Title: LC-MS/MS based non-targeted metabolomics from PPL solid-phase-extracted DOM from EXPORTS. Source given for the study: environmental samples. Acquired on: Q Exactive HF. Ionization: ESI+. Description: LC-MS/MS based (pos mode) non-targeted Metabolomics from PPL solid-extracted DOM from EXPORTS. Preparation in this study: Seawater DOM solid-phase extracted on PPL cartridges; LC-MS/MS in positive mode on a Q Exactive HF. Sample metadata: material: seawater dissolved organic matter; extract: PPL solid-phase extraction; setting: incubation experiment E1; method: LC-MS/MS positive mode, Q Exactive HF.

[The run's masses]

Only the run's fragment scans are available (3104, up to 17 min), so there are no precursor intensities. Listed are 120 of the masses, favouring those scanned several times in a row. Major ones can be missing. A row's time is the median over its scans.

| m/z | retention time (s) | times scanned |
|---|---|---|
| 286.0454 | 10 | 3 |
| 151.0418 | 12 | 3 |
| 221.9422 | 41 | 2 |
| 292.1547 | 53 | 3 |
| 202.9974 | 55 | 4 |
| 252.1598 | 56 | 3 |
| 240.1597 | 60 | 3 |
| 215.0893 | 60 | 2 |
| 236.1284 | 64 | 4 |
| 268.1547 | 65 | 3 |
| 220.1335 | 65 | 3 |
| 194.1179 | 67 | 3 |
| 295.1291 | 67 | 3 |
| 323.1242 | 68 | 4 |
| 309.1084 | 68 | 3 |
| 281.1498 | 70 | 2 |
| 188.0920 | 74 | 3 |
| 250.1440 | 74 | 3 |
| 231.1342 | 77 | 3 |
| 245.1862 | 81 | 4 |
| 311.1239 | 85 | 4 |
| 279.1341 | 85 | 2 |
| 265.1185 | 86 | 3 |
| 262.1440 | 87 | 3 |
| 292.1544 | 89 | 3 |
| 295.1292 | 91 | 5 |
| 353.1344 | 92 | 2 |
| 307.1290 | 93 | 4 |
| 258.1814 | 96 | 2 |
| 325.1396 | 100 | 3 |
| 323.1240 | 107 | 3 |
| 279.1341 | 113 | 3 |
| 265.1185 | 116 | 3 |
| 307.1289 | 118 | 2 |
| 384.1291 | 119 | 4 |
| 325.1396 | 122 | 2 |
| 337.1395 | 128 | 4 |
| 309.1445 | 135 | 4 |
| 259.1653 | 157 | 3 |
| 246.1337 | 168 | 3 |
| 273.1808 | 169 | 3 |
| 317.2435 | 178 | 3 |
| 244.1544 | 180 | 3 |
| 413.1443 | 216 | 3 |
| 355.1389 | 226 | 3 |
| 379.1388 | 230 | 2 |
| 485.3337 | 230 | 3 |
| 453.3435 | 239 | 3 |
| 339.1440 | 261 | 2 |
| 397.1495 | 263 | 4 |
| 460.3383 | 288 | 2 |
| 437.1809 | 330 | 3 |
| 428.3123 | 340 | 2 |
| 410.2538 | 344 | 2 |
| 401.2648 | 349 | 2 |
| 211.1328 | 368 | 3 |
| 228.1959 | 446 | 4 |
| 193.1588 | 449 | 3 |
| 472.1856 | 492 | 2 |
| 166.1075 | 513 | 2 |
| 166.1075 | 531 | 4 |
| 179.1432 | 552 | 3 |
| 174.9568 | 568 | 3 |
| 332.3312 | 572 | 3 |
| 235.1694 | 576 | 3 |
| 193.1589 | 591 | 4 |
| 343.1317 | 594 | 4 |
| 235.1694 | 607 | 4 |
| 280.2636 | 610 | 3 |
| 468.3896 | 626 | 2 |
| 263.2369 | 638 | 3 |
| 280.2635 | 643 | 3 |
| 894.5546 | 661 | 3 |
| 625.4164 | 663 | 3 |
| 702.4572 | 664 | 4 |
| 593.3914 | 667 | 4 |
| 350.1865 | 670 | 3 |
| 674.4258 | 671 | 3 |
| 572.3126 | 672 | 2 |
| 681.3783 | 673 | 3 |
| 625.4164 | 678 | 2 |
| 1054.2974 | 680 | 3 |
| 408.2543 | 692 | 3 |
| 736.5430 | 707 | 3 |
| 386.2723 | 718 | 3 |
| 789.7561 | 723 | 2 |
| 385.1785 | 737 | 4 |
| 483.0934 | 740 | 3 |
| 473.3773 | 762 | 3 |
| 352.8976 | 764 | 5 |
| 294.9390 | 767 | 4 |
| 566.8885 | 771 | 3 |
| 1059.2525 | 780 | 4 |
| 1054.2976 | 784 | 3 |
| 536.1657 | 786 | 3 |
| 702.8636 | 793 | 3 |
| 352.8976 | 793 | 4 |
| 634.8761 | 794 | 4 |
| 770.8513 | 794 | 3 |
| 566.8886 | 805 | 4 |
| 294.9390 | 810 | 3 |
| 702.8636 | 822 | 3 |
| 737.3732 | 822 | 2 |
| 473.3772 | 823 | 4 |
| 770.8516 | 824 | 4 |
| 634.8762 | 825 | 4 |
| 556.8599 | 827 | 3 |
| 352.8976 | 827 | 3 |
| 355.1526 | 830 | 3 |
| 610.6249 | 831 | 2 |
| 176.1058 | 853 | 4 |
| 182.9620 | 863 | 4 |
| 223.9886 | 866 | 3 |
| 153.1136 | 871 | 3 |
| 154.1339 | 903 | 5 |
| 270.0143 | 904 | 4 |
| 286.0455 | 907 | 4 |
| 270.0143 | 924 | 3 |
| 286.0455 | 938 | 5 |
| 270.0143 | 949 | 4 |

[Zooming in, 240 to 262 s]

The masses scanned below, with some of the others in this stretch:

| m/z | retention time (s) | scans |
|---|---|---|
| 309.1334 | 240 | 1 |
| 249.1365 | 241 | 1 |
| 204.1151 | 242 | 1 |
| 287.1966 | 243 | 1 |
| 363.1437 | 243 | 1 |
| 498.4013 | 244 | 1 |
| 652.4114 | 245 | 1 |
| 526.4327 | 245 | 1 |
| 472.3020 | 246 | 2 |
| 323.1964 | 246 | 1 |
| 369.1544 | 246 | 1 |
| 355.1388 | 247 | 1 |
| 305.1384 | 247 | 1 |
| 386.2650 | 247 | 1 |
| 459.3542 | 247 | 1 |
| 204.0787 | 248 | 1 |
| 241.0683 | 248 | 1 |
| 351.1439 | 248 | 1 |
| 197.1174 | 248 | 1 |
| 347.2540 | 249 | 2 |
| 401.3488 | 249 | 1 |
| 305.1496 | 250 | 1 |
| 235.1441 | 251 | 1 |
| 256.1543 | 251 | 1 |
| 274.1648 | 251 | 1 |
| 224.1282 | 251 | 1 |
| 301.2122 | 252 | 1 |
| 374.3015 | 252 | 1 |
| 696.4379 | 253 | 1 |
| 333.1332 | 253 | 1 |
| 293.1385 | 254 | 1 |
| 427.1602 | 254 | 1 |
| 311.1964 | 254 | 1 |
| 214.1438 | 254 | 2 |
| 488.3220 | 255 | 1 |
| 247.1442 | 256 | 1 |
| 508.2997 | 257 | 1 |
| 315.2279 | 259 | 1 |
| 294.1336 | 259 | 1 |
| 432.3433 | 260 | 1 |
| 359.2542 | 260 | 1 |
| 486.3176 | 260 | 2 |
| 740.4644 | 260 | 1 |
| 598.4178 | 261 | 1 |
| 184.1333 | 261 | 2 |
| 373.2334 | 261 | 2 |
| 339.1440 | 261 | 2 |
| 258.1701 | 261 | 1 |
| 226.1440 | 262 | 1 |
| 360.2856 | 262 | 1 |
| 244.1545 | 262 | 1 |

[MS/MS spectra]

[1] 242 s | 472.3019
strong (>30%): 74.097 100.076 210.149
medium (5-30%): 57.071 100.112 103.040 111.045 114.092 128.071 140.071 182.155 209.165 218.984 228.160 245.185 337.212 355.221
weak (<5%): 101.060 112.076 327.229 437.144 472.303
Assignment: Likely formula C23H41N3O7 ([M+H]+, ion C23H42N3O7+). (p = 0.83).
Peaks:
  m/z 472.303 C23H42N3O7+ (precursor)
  m/z 337.212 C18H29N2O4+
  m/z 228.160 C12H22NO3+
  m/z 210.149 C12H20NO2+
  m/z 209.165 C12H21N2O+
  m/z 182.155 C11H20NO+
  m/z 140.071 C7H10NO2+
  m/z 128.071 C6H10NO2+
  m/z 114.092 C6H12NO+
  m/z 111.045 C6H7O2+
  m/z 103.040 C4H7O3+
  m/z 101.060 C5H9O2+
  m/z 100.112 C6H14N+
  m/z 100.076 C5H10NO+
  m/z 74.097 C4H12N+
  m/z 57.071 C4H9+

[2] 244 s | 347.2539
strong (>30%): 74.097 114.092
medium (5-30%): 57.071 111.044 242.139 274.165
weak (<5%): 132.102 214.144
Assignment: Tentative composition C17H35N2O5+. (p = 0.59).
Peaks:
  m/z 274.165 C13H24NO5+ loss of C4H11N
  m/z 114.092 C6H12NO+
  m/z 111.044 C6H7O2+
  m/z 74.097 C4H12N+
  m/z 57.071 C4H9+

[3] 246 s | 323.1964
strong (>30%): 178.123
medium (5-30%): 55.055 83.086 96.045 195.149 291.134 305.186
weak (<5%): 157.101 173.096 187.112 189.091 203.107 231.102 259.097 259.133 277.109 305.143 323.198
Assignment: Ion formula C17H27N2O4+; adduct and structure open. A better scan would help confirm this. (p = 0.93).
Peaks:
  m/z 323.198 C17H27N2O4+ (precursor)
  m/z 305.186 C17H25N2O3+ loss of H2O
  m/z 259.133 C16H19O3+
  m/z 195.149 C11H19N2O+
  m/z 187.112 C13H15O+
  m/z 178.123 C11H16NO+
  m/z 96.045 C5H6NO+
  m/z 83.086 C6H11+
  m/z 55.055 C4H7+

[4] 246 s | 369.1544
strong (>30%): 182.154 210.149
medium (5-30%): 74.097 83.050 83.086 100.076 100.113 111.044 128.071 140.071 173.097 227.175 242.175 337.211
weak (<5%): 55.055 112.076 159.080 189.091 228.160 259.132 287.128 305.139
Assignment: Tentative composition C18H25O8+. A better scan would help confirm this. Some main peaks are unassigned, so the spectrum may be mixed.

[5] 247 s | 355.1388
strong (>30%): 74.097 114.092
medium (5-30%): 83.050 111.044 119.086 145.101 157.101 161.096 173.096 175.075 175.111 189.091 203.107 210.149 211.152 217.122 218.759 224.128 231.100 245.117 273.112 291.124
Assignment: Likely formula C17H22O8 ([M+H]+, ion C17H23O8+). (p = 0.75).
Peaks:
  m/z 291.124 C16H19O5+ loss of CH2O2 + H2O
  m/z 245.117 C15H17O3+
  m/z 217.122 C14H17O2+
  m/z 203.107 C13H15O2+
  m/z 189.091 C12H13O2+
  m/z 175.075 C11H11O2+
  m/z 173.096 C12H13O+
  m/z 161.096 C11H13O+
  m/z 157.101 C12H13+
  m/z 145.101 C11H13+
  m/z 119.086 C9H11+
  m/z 111.044 C6H7O2+
  m/z 83.050 C5H7O+

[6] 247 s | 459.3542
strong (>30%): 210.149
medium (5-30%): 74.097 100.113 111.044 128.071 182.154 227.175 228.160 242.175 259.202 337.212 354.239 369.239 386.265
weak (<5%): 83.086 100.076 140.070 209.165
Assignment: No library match. Formula candidates: C23H47N4O5+, score 0.25. By mass alone: 128.071 C6H10NO2+, 111.044 C6H7O2+, 100.113 C6H14N+, 74.097 C4H12N+.

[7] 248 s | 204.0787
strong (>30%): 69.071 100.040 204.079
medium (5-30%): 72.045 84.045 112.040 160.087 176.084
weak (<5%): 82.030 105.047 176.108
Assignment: Tentative composition C9H15ClNO2+. (p = 0.64).
Peaks:
  m/z 204.079 C9H15ClNO2+ (precursor)
  m/z 176.084 C8H15ClNO+ loss of CO
  m/z 112.040 C5H6NO2+ loss of C4H9Cl
  m/z 100.040 C4H6NO2+
  m/z 84.045 C4H6NO+
  m/z 82.030 C4H4NO+
  m/z 72.045 C3H6NO+
  m/z 69.071 C5H9+
Chance of each structure for C9H14ClNO2 [M+H]+:
  1-(5-chloropentyl)pyrrolidine-2,5-dione, O=C1CCC(=O)N1CCCCCCl, p=37%
  not listed, p=63%

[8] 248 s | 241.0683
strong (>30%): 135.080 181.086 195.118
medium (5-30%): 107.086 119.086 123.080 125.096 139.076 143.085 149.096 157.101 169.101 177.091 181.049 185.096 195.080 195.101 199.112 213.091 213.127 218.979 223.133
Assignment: Ion formula C9H14NaO6+; adduct and structure open. A better scan would help confirm this. Some main peaks are unassigned, so the spectrum may be mixed.

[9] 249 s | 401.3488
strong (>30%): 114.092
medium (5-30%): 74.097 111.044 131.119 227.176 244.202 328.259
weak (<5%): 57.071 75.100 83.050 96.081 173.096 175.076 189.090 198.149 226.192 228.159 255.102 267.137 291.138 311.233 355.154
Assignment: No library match. Formula candidates: C21H45N4O3+, score 0.09. By mass alone: 131.119 C6H15N2O+, 114.092 C6H12NO+, 111.044 C6H7O2+, 74.097 C4H12N+.

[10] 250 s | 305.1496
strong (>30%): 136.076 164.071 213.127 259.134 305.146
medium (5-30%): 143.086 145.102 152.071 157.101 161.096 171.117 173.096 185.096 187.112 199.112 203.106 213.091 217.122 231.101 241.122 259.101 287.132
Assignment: Tentative composition C16H21N2O4+. This spectrum alone may not be enough to confirm it. (p = 0.58).
Peaks:
  m/z 217.122 C14H17O2+ loss of C2H4N2O2
  m/z 213.127 C15H17O+ loss of CH4N2O3
  m/z 213.091 C14H13O2+ loss of C2H8N2O2
  m/z 199.112 C14H15O+
  m/z 187.112 C13H15O+
  m/z 185.096 C13H13O+
  m/z 173.096 C12H13O+
  m/z 171.117 C13H15+
  m/z 164.071 C9H10NO2+
  m/z 161.096 C11H13O+
  m/z 157.101 C12H13+
  m/z 152.071 C8H10NO2+
  m/z 145.102 C11H13+
  m/z 143.086 C11H11+
  m/z 136.076 C8H10NO+

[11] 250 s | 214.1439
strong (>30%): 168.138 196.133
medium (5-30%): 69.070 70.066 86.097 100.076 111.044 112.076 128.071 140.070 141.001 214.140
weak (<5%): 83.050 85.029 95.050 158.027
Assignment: Ion formula C11H20NO3+; adduct and structure open. (p = 1.00).
Peaks:
  m/z 196.133 C11H18NO2+ loss of H2O
  m/z 168.138 C10H18NO+ loss of CH2O2
  m/z 140.070 C7H10NO2+ loss of C4H10O
  m/z 128.071 C6H10NO2+ loss of C5H10O
  m/z 112.076 C6H10NO+
  m/z 111.044 C6H7O2+
  m/z 100.076 C5H10NO+
  m/z 86.097 C5H12N+
  m/z 83.050 C5H7O+
  m/z 70.066 C4H8N+
  m/z 69.070 C5H9+

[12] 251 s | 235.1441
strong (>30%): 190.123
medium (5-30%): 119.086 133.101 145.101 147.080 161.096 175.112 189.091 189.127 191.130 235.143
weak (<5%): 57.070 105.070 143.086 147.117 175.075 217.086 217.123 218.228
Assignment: Likely formula C13H18N2O2 ([M+H]+, ion C13H19N2O2+). (p = 0.87).
Peaks:
  m/z 235.143 C13H19N2O2+ (precursor)
  m/z 191.130 C12H17NO+•
  m/z 190.123 C12H16NO+ loss of CH3NO
  m/z 189.091 C12H13O2+ loss of CH6N2
  m/z 175.112 C12H15O+ loss of CH4N2O
  m/z 161.096 C11H13O+ loss of C2H6N2O
  m/z 147.117 C11H15+ loss of C2H4N2O2
  m/z 147.080 C10H11O+ loss of C3H8N2O
  m/z 145.101 C11H13+ loss of C2H6N2O2
  m/z 133.101 C10H13+
  m/z 119.086 C9H11+

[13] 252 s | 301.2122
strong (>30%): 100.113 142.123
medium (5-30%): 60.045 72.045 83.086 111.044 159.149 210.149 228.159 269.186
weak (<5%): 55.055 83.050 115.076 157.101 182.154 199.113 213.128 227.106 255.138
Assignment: Likely formula C15H28N2O4 ([M+H]+, ion C15H29N2O4+). (p = 0.85).
Peaks:
  m/z 269.186 C14H25N2O3+ loss of CH4O
  m/z 228.159 C12H22NO3+ loss of C3H7NO
  m/z 210.149 C12H20NO2+ loss of C3H9NO2
  m/z 182.154 C11H20NO+
  m/z 159.149 C8H19N2O+
  m/z 142.123 C8H16NO+
  m/z 115.076 C6H11O2+
  m/z 111.044 C6H7O2+
  m/z 100.113 C6H14N+
  m/z 83.086 C6H11+
  m/z 72.045 C3H6NO+
  m/z 60.045 C2H6NO+
  m/z 55.055 C4H7+
Chance of each structure for C15H28N2O4 [M+H]+:
  CC(=O)NCCCCCCNC(=O)CCCCCC(=O)O (in silico), p=13%
  not listed, p=87%

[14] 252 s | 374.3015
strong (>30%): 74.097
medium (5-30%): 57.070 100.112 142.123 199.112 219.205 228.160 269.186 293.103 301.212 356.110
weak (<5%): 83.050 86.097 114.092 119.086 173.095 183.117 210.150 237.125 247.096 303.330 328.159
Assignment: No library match. No confident formula. By mass alone: 142.123 C8H16NO+, 100.112 C6H14N+, 74.097 C4H12N+, 57.070 C4H9+.

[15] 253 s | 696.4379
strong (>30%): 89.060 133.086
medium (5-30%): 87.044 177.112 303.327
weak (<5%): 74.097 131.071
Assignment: Likely HO-PEG15-OH, OCCOCCOCCOCCOCCOCCOCCOCCOCCOCCOCCOCCOCCOCCOCCO (C30H62O16, [M+NH4]+). (p = 0.89). Class: Organooxygen compounds.
Peaks:
  m/z 177.112 C8H17O4+
  m/z 133.086 C6H13O3+
  m/z 89.060 C4H9O2+
  m/z 87.044 C4H7O2+
Chance of each structure for C30H62O16 [M+NH4]+:
  HO-PEG15-OH, OCCOCCOCCOCCOCCOCCOCCOCCOCCOCCOCCOCCOCCOCCOCCO, p=89%
  not listed, p=11%

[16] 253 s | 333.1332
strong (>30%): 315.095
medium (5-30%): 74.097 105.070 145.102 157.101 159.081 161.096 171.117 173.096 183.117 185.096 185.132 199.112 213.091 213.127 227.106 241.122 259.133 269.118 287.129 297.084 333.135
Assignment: Likely formula C18H20O6 ([M+H]+, ion C18H21O6+). (p = 0.78).
Peaks:
  m/z 333.135 C18H21O6+ (precursor)
  m/z 287.129 C17H19O4+ loss of CH2O2
  m/z 269.118 C17H17O3+ loss of CH2O2 + H2O
  m/z 259.133 C16H19O3+ loss of C2H2O3
  m/z 241.122 C16H17O2+ loss of C2H4O4
  m/z 227.106 C15H15O2+
  m/z 213.127 C15H17O+
  m/z 213.091 C14H13O2+
  m/z 199.112 C14H15O+
  m/z 185.132 C14H17+
  m/z 185.096 C13H13O+
  m/z 183.117 C14H15+
  m/z 173.096 C12H13O+
  m/z 171.117 C13H15+
  m/z 161.096 C11H13O+
  m/z 159.081 C11H11O+
  m/z 157.101 C12H13+
  m/z 145.102 C11H13+
  m/z 105.070 C8H9+

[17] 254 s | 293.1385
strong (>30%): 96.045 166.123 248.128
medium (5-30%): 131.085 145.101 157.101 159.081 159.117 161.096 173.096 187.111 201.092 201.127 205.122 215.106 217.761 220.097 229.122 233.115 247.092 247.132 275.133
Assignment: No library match. No confident formula. Neutral losses: CH2O2 + H2O to 229.122, C5H8O4 to 161.096, C6H10O5 to 131.085. By mass alone: 173.096 C12H13O+, 159.117 C12H15+, 145.101 C11H13+, 96.045 C5H6NO+.

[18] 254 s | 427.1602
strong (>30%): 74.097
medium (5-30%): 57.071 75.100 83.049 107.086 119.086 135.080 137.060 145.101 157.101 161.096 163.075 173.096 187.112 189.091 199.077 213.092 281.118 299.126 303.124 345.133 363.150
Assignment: Ion formula C20H27O10+; adduct and structure open. This ion alone may not settle the call. (p = 0.91).
Peaks:
  m/z 345.133 C19H21O6+
  m/z 303.124 C17H19O5+
  m/z 281.118 C18H17O3+
  m/z 213.092 C14H13O2+
  m/z 199.077 C13H11O2+
  m/z 187.112 C13H15O+
  m/z 173.096 C12H13O+
  m/z 163.075 C10H11O2+
  m/z 161.096 C11H13O+
  m/z 157.101 C12H13+
  m/z 145.101 C11H13+
  m/z 137.060 C8H9O2+
  m/z 135.080 C9H11O+
  m/z 119.086 C9H11+
  m/z 107.086 C8H11+
  m/z 83.049 C5H7O+
  m/z 57.071 C4H9+

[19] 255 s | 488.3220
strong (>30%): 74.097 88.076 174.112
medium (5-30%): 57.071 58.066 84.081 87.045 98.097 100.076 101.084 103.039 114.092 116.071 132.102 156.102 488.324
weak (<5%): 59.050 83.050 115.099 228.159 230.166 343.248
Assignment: Likely formula C25H45NO8 ([M+H]+, ion C25H46NO8+). (p = 0.77).
Peaks:
  m/z 488.324 C25H46NO8+ (precursor)
  m/z 343.248 C19H35O5+
  m/z 174.112 C8H16NO3+
  m/z 156.102 C8H14NO2+
  m/z 132.102 C6H14NO2+
  m/z 116.071 C5H10NO2+
  m/z 114.092 C6H12NO+
  m/z 103.039 C4H7O3+
  m/z 100.076 C5H10NO+
  m/z 98.097 C6H12N+
  m/z 88.076 C4H10NO+
  m/z 87.045 C4H7O2+
  m/z 84.081 C5H10N+
  m/z 74.097 C4H12N+
  m/z 59.050 C3H7O+
  m/z 58.066 C3H8N+
  m/z 57.071 C4H9+

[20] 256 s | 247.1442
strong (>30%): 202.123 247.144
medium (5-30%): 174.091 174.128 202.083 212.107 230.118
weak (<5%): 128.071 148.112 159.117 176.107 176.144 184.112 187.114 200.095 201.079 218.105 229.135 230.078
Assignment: Ion formula C14H19N2O2+; adduct and structure open. (p = 1.00).
Peaks:
  m/z 247.144 C14H19N2O2+ (precursor)
  m/z 230.118 C14H16NO2+ loss of NH3
  m/z 212.107 C14H14NO+ loss of H2O + NH3
  m/z 202.123 C13H16NO+ loss of CH3NO
  m/z 174.128 C12H16N+ loss of C2H3NO2
  m/z 174.091 C11H12NO+ loss of C3H7NO
  m/z 159.117 C12H15+ loss of C2H4N2O2

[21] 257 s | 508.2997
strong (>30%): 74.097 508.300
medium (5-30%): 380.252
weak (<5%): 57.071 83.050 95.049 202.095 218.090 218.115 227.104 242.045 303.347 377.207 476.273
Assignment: [M+Na]+ of C24H43N3O7; best candidate, uncertain: O=C(O)CCCCCNC(=O)CCCCCNC(=O)CCCCCNC(=O)CCCCC(=O)O. This ion alone may not settle the call. (p = 0.58).
Peaks:
  m/z 508.300 C24H43N3NaO7+ (precursor)
  m/z 476.273 C23H39N3NaO6+ loss of CH4O
  m/z 380.252 C18H35N3NaO4+
  m/z 242.045 C13H8NO4+
  m/z 227.104 C10H15N2O4+
  m/z 218.090 C9H13N3NaO2+
  m/z 202.095 C9H13N3NaO+
  m/z 95.049 C6H7O+
  m/z 74.097 C4H12N+
  m/z 57.071 C4H9+

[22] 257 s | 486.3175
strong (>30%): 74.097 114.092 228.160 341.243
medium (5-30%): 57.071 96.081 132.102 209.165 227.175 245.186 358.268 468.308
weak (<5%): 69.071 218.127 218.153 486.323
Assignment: Appears at about the same time as scan 21, and the two masses fit one molecule, C24H43N3O7, as [M+Na]+ there and [M+H]+ here. [M+H]+ of C24H43N3O7; best candidate, uncertain: O=C(O)CCCCCNC(=O)CCCCCNC(=O)CCCCCNC(=O)CCCCC(=O)O. (p = 0.63).
Peaks:
  m/z 486.323 C24H44N3O7+ (precursor)
  m/z 468.308 C24H42N3O6+ loss of H2O
  m/z 245.186 C12H25N2O3+
  m/z 228.160 C12H22NO3+
  m/z 227.175 C12H23N2O2+
  m/z 209.165 C12H21N2O+
  m/z 132.102 C6H14NO2+
  m/z 114.092 C6H12NO+
  m/z 96.081 C6H10N+
  m/z 74.097 C4H12N+
  m/z 57.071 C4H9+
Chance of each structure for C24H43N3O7 [M+H]+:
  O=C(O)CCCCCNC(=O)CCCCCNC(=O)CCCCCNC(=O)CCCCC(=O)O, p=63%
  not listed, p=37%

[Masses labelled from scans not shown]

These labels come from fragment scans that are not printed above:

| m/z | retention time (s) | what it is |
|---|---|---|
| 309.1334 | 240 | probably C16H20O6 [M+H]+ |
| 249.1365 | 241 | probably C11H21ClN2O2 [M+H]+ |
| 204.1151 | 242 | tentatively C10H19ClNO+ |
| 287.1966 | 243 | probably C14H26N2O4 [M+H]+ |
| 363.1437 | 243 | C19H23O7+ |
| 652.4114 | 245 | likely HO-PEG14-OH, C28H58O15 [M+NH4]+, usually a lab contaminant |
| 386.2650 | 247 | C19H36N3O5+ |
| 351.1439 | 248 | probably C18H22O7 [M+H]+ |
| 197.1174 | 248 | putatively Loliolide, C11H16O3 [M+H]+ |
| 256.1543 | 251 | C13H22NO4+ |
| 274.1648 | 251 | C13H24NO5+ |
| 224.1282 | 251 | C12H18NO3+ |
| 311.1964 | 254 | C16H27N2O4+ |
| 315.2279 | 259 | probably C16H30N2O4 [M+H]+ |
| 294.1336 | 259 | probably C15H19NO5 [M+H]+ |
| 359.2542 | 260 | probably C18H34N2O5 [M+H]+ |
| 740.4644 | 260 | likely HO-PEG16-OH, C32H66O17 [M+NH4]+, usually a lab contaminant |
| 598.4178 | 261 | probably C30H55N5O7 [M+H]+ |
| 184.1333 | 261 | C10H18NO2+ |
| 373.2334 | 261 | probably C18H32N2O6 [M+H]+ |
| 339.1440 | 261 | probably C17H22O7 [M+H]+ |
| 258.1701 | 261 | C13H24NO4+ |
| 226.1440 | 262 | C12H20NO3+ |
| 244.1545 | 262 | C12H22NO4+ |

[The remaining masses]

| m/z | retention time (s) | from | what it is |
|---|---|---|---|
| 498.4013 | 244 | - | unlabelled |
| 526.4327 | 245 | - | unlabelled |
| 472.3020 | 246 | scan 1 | probably C23H41N3O7 [M+H]+ |
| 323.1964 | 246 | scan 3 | probably C17H27N2O4+ |
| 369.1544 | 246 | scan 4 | tentatively C18H25O8+ (the spectrum may be mixed) |
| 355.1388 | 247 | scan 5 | probably C17H22O8 [M+H]+ |
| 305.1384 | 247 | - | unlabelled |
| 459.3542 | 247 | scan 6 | unlabelled |
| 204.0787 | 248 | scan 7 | tentatively C9H15ClNO2+ |
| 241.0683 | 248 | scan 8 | probably C9H14NaO6+ (the spectrum may be mixed) |
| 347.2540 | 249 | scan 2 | tentatively C17H35N2O5+ |
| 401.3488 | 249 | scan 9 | unlabelled |
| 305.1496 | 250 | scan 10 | tentatively C16H21N2O4+ |
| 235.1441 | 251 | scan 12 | probably C13H18N2O2 [M+H]+ |
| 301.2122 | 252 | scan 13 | probably C15H28N2O4 [M+H]+ |
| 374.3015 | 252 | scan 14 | unlabelled |
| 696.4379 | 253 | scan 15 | likely HO-PEG15-OH, C30H62O16 [M+NH4]+, usually a lab contaminant |
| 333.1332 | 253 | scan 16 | probably C18H20O6 [M+H]+ |
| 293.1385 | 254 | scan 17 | unlabelled |
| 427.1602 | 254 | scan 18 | probably C20H27O10+ |
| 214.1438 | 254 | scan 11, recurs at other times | C11H20NO3+ (perhaps background, or a peak's tail) |
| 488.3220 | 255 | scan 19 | probably C25H45NO8 [M+H]+ |
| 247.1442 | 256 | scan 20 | C14H19N2O2+ |
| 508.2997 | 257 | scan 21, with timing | probably [M+Na]+ of the molecule that gives 486.3176 (C24H43N3O7), usually a lab contaminant |
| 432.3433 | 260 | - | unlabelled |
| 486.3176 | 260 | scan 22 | tentatively O=C(O)CCCCCNC(=O)CCCCCNC(=O)CCCCCNC(=O)CCCCC(=O)O, C24H43N3O7 [M+H]+, usually a lab contaminant |
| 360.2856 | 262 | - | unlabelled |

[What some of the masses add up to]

- At 260 s, 2 masses probably come from one molecule, tentatively O=C(O)CCCCCNC(=O)CCCCCNC(=O)CCCCCNC(=O)CCCCC(=O)O (C24H43N3O7), usually a lab contaminant: 486.3176 [M+H]+ and 508.2997 [M+Na]+.